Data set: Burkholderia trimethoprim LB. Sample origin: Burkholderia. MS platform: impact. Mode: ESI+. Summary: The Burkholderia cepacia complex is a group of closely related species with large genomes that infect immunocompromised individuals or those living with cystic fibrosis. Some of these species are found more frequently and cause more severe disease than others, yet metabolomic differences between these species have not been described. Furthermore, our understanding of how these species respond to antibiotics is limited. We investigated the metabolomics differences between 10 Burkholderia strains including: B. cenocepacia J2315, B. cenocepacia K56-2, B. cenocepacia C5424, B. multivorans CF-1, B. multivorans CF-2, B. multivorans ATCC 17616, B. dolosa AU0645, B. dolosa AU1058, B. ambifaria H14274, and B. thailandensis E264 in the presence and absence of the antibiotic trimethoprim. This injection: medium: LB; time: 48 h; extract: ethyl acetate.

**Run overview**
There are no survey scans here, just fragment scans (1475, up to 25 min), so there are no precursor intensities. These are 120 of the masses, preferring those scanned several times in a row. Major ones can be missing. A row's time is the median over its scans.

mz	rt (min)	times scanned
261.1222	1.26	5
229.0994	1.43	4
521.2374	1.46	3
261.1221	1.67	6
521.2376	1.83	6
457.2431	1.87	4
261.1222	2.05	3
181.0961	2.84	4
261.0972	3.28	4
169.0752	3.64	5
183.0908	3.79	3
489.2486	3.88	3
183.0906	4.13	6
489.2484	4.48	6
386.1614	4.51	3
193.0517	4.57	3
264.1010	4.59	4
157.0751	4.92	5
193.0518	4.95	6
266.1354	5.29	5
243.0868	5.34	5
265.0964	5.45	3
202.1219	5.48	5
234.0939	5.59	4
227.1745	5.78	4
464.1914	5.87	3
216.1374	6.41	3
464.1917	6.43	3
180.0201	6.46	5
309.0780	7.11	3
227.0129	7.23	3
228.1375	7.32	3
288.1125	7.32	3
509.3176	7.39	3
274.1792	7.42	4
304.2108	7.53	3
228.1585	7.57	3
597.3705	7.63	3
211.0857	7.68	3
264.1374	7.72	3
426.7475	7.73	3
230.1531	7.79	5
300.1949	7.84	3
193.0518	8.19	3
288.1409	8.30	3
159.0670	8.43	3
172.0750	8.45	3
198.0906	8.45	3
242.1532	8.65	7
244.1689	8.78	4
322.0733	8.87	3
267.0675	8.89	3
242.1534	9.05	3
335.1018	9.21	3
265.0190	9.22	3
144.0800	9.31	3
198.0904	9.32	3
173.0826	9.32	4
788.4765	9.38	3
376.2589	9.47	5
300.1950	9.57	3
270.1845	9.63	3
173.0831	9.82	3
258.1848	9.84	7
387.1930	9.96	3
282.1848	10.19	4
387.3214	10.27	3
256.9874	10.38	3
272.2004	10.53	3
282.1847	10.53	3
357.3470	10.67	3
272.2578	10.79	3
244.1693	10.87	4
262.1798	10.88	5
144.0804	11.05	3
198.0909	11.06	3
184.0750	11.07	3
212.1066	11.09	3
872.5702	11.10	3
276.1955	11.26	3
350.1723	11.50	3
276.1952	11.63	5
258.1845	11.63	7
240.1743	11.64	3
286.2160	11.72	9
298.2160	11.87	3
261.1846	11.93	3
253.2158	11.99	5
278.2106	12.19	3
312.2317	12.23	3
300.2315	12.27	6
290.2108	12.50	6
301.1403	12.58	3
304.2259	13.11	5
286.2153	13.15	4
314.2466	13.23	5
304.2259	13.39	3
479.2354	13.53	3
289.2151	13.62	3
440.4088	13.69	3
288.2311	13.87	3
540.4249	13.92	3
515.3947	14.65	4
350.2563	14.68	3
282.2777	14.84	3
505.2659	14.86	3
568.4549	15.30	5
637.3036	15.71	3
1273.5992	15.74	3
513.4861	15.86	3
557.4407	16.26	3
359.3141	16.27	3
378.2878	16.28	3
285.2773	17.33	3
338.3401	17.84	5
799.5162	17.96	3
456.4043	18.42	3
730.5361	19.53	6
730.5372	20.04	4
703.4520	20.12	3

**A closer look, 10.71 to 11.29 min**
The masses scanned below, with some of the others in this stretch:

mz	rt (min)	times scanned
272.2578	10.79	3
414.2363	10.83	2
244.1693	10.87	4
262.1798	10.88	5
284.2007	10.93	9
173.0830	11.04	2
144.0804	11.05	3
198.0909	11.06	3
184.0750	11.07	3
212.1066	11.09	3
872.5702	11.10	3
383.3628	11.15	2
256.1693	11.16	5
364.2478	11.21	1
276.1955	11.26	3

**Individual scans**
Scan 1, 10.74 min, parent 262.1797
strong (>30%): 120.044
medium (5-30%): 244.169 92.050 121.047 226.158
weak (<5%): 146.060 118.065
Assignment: Composition C16H24NO2+; not identified further. Confidence 0.99.
Assigned peaks:
92.050 C6H6N+
118.065 C8H8N+
120.044 C7H6NO+
146.060 C9H8NO+
226.158 C16H20N+ (loss of 2 H2O)
244.169 C16H22NO+ (loss of H2O)

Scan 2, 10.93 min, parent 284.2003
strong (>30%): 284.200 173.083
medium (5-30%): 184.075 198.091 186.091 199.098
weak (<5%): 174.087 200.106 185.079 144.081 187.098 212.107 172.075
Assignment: Formula C19H25NO ([M+H]+), rings plus double bonds: 8. No structure assigned.
Assigned peaks:
144.081 C10H10N+
172.075 C11H10NO+
173.083 C11H11NO+•
184.075 C12H10NO+
186.091 C12H12NO+ (loss of C7H14)
198.091 C13H12NO+ (loss of C6H14)
199.098 C13H13NO+•
200.106 C13H14NO+ (loss of C6H12)
212.107 C14H14NO+ (loss of C5H12)
284.200 precursor

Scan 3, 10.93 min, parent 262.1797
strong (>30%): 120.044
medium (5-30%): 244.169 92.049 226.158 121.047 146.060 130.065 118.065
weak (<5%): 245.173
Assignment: Composition C16H24NO2+; not identified further. Confidence 0.99.
Assigned peaks:
92.049 C6H6N+
118.065 C8H8N+
120.044 C7H6NO+
130.065 C9H8N+
146.060 C9H8NO+
226.158 C16H20N+ (loss of 2 H2O)
244.169 C16H22NO+ (loss of H2O)

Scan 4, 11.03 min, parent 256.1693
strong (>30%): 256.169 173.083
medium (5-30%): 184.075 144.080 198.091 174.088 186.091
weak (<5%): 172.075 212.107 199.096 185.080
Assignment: Composition C17H22NO+; not identified further. Confidence 1.00. Likely class: Quinolines and derivatives.
Assigned peaks:
144.080 C10H10N+
172.075 C11H10NO+ (loss of C6H12)
173.083 C11H11NO+•
184.075 C12H10NO+ (loss of C5H12)
186.091 C12H12NO+ (loss of C5H10)
198.091 C13H12NO+ (loss of C4H10)
212.107 C14H14NO+ (loss of C3H8)
256.169 precursor

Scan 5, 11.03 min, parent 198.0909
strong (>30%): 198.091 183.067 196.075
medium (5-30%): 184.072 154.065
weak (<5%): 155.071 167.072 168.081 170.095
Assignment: Composition C13H12NO+; not identified further. Confidence 1.00.
Assigned peaks:
154.065 C11H8N+ (loss of C2H4O)
170.095 C12H12N+ (loss of CO)
183.067 C12H9NO+•
198.091 precursor

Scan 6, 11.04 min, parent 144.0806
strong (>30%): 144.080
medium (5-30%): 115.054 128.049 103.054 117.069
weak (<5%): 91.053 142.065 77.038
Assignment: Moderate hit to 2-Methylquinoline, Cc1ccc2ccccc2n1; C10H9N as [M+H]+. The formula is firmer than the structure.
Assigned peaks:
77.038 C6H5+ (loss of C4H5N)
91.053 C7H7+ (loss of C3H3N)
103.054 C8H7+ (loss of C2H3N)
115.054 C9H7+ (loss of CH3N)
117.069 C9H9+ (loss of HCN)
128.049 C9H6N+ (loss of CH4)
144.080 precursor

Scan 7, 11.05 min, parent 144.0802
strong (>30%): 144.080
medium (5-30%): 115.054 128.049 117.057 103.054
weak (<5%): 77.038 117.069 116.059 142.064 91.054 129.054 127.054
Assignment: Composition C10H10N+; not identified further. Confidence 1.00.
Assigned peaks:
77.038 C6H5+ (loss of C4H5N)
91.054 C7H7+ (loss of C3H3N)
103.054 C8H7+ (loss of C2H3N)
115.054 C9H7+ (loss of CH3N)
117.057 C8H7N+•
117.069 C9H9+ (loss of HCN)
127.054 C10H7+ (loss of NH3)
128.049 C9H6N+ (loss of CH4)
144.080 precursor

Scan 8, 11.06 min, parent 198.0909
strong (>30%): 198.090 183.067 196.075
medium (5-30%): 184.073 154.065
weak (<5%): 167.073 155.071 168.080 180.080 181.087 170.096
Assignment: Composition C13H12NO+; not identified further. Confidence 1.00.
Assigned peaks:
154.065 C11H8N+ (loss of C2H4O)
155.071 C11H9N+•
167.073 C12H9N+•
168.080 C12H10N+ (loss of CH2O)
170.096 C12H12N+ (loss of CO)
180.080 C13H10N+ (loss of H2O)
183.067 C12H9NO+•
198.090 precursor

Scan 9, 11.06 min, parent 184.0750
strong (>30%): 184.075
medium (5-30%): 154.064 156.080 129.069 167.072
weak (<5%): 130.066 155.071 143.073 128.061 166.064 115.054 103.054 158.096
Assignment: Composition C12H10NO+; not identified further. Confidence 1.00.
Assigned peaks:
103.054 C8H7+ (loss of C4H3NO)
115.054 C9H7+ (loss of C3H3NO)
128.061 C10H8+•
129.069 C10H9+ (loss of C2HNO)
130.066 C9H8N+ (loss of C3H2O)
143.073 C10H9N+•
154.064 C11H8N+ (loss of CH2O)
156.080 C11H10N+ (loss of CO)
166.064 C12H8N+ (loss of H2O)
167.072 C12H9N+•
184.075 precursor

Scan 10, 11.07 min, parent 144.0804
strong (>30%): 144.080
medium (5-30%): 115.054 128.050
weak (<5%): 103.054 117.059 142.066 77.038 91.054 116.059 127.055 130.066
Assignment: Composition C10H10N+; not identified further. Confidence 1.00. Likely class: Indoles and derivatives.
Assigned peaks:
77.038 C6H5+ (loss of C4H5N)
91.054 C7H7+ (loss of C3H3N)
103.054 C8H7+ (loss of C2H3N)
115.054 C9H7+ (loss of CH3N)
127.055 C10H7+ (loss of NH3)
128.050 C9H6N+ (loss of CH4)
130.066 C9H8N+ (loss of CH2)
144.080 precursor

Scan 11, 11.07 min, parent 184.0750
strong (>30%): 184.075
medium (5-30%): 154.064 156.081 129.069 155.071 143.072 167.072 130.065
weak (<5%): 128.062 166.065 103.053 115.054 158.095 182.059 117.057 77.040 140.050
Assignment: Composition C12H10NO+; not identified further. Confidence 1.00.
Assigned peaks:
103.053 C8H7+ (loss of C4H3NO)
115.054 C9H7+ (loss of C3H3NO)
117.057 C8H7N+•
128.062 C10H8+•
129.069 C10H9+ (loss of C2HNO)
130.065 C9H8N+ (loss of C3H2O)
140.050 C10H6N+ (loss of C2H4O)
143.072 C10H9N+•
154.064 C11H8N+ (loss of CH2O)
156.081 C11H10N+ (loss of CO)
166.065 C12H8N+ (loss of H2O)
167.072 C12H9N+•
184.075 precursor

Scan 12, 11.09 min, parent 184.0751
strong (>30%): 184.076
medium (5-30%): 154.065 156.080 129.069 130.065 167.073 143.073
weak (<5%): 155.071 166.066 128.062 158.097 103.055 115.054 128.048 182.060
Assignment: Composition C12H10NO+; not identified further. Confidence 1.00.
Assigned peaks:
115.054 C9H7+ (loss of C3H3NO)
128.048 C9H6N+ (loss of C3H4O)
128.062 C10H8+•
129.069 C10H9+ (loss of C2HNO)
130.065 C9H8N+ (loss of C3H2O)
143.073 C10H9N+•
154.065 C11H8N+ (loss of CH2O)
156.080 C11H10N+ (loss of CO)
167.073 C12H9N+•
184.076 precursor

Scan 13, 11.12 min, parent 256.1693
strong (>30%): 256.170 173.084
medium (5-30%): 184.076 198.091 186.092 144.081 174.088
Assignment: Composition C17H22NO+; not identified further. Confidence 1.00. Likely class: Quinolines and derivatives.
Assigned peaks:
144.081 C10H10N+
173.084 C11H11NO+•
184.076 C12H10NO+ (loss of C5H12)
198.091 C13H12NO+ (loss of C4H10)
256.170 precursor

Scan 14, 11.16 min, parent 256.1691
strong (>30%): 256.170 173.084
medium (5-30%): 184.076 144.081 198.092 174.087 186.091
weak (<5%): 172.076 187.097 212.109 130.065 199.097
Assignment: Composition C17H22NO+; not identified further. Confidence 1.00. Likely class: Quinolines and derivatives.
Assigned peaks:
130.065 C9H8N+
144.081 C10H10N+
172.076 C11H10NO+ (loss of C6H12)
173.084 C11H11NO+•
184.076 C12H10NO+ (loss of C5H12)
186.091 C12H12NO+ (loss of C5H10)
256.170 precursor

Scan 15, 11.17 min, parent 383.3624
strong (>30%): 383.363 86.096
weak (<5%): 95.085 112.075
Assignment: Composition C23H47N2O2+; not identified further. Confidence 0.98.
Structure candidates, most likely first:
0.04 CCCCCC=CCC=CCCCCCCCC(=O)NC(CO)C(C)C as [M+NH4]+
0.03 CCCCCCCCCCCCCCCC(=O)NC(C(=O)NC)C(C)CC as [M+H]+
0.03 12-hydroxy-N-[[methyl(propyl)amino]methyl]octadec-9-enamide, CCCCCCC(O)CC=CCCCCCCCC(=O)NCN(C)CCC as [M+H]+
0.90 not listed
Assigned peaks:
86.096 C5H12N+
95.085 C7H11+
112.075 C6H10NO+
383.363 precursor

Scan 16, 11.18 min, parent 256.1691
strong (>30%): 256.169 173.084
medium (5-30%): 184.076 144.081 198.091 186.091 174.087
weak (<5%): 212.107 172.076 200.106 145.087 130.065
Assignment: Composition C17H22NO+; not identified further. Confidence 1.00. Likely class: Quinolines and derivatives.
Assigned peaks:
130.065 C9H8N+
144.081 C10H10N+
173.084 C11H11NO+•
184.076 C12H10NO+ (loss of C5H12)
186.091 C12H12NO+ (loss of C5H10)
198.091 C13H12NO+ (loss of C4H10)
200.106 C13H14NO+ (loss of C4H8)
212.107 C14H14NO+ (loss of C3H8)
256.169 precursor

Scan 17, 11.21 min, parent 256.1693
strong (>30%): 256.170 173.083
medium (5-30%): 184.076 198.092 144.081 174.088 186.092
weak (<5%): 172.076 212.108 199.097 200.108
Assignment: Composition C17H22NO+; not identified further. Confidence 1.00.
Assigned peaks:
144.081 C10H10N+
173.083 C11H11NO+•
184.076 C12H10NO+ (loss of C5H12)
186.092 C12H12NO+ (loss of C5H10)
198.092 C13H12NO+ (loss of C4H10)
256.170 precursor

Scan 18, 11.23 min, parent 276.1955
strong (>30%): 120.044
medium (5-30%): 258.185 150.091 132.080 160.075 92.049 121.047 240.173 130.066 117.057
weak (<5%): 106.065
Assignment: C17H26NO2+; most likely C17H25NO2 as [M+H]+. No structure assigned. Confidence 0.97.
Assigned peaks:
92.049 C6H6N+
106.065 C7H8N+
120.044 C7H6NO+
132.080 C9H10N+
150.091 C9H12NO+
160.075 C10H10NO+
240.173 C17H22N+ (loss of 2 H2O)
258.185 C17H24NO+ (loss of H2O)

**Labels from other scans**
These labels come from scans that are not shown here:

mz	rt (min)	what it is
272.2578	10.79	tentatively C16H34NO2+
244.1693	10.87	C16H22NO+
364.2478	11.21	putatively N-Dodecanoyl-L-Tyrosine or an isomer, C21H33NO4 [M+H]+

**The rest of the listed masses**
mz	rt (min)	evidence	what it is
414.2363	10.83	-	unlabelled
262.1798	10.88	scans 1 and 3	C16H24NO2+
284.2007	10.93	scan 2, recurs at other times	probably C19H25NO [M+H]+ (perhaps background, or a peak's tail)
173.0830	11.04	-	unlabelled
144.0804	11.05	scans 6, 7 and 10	tentatively 2-Methylquinoline or an isomer, C10H9N [M+H]+
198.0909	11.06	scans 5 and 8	C13H12NO+
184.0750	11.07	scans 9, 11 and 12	C12H10NO+
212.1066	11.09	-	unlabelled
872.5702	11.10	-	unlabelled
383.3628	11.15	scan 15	C23H47N2O2+
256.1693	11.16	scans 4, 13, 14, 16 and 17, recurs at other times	C17H22NO+ (perhaps background, or a peak's tail)
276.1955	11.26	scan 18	probably C17H25NO2 [M+H]+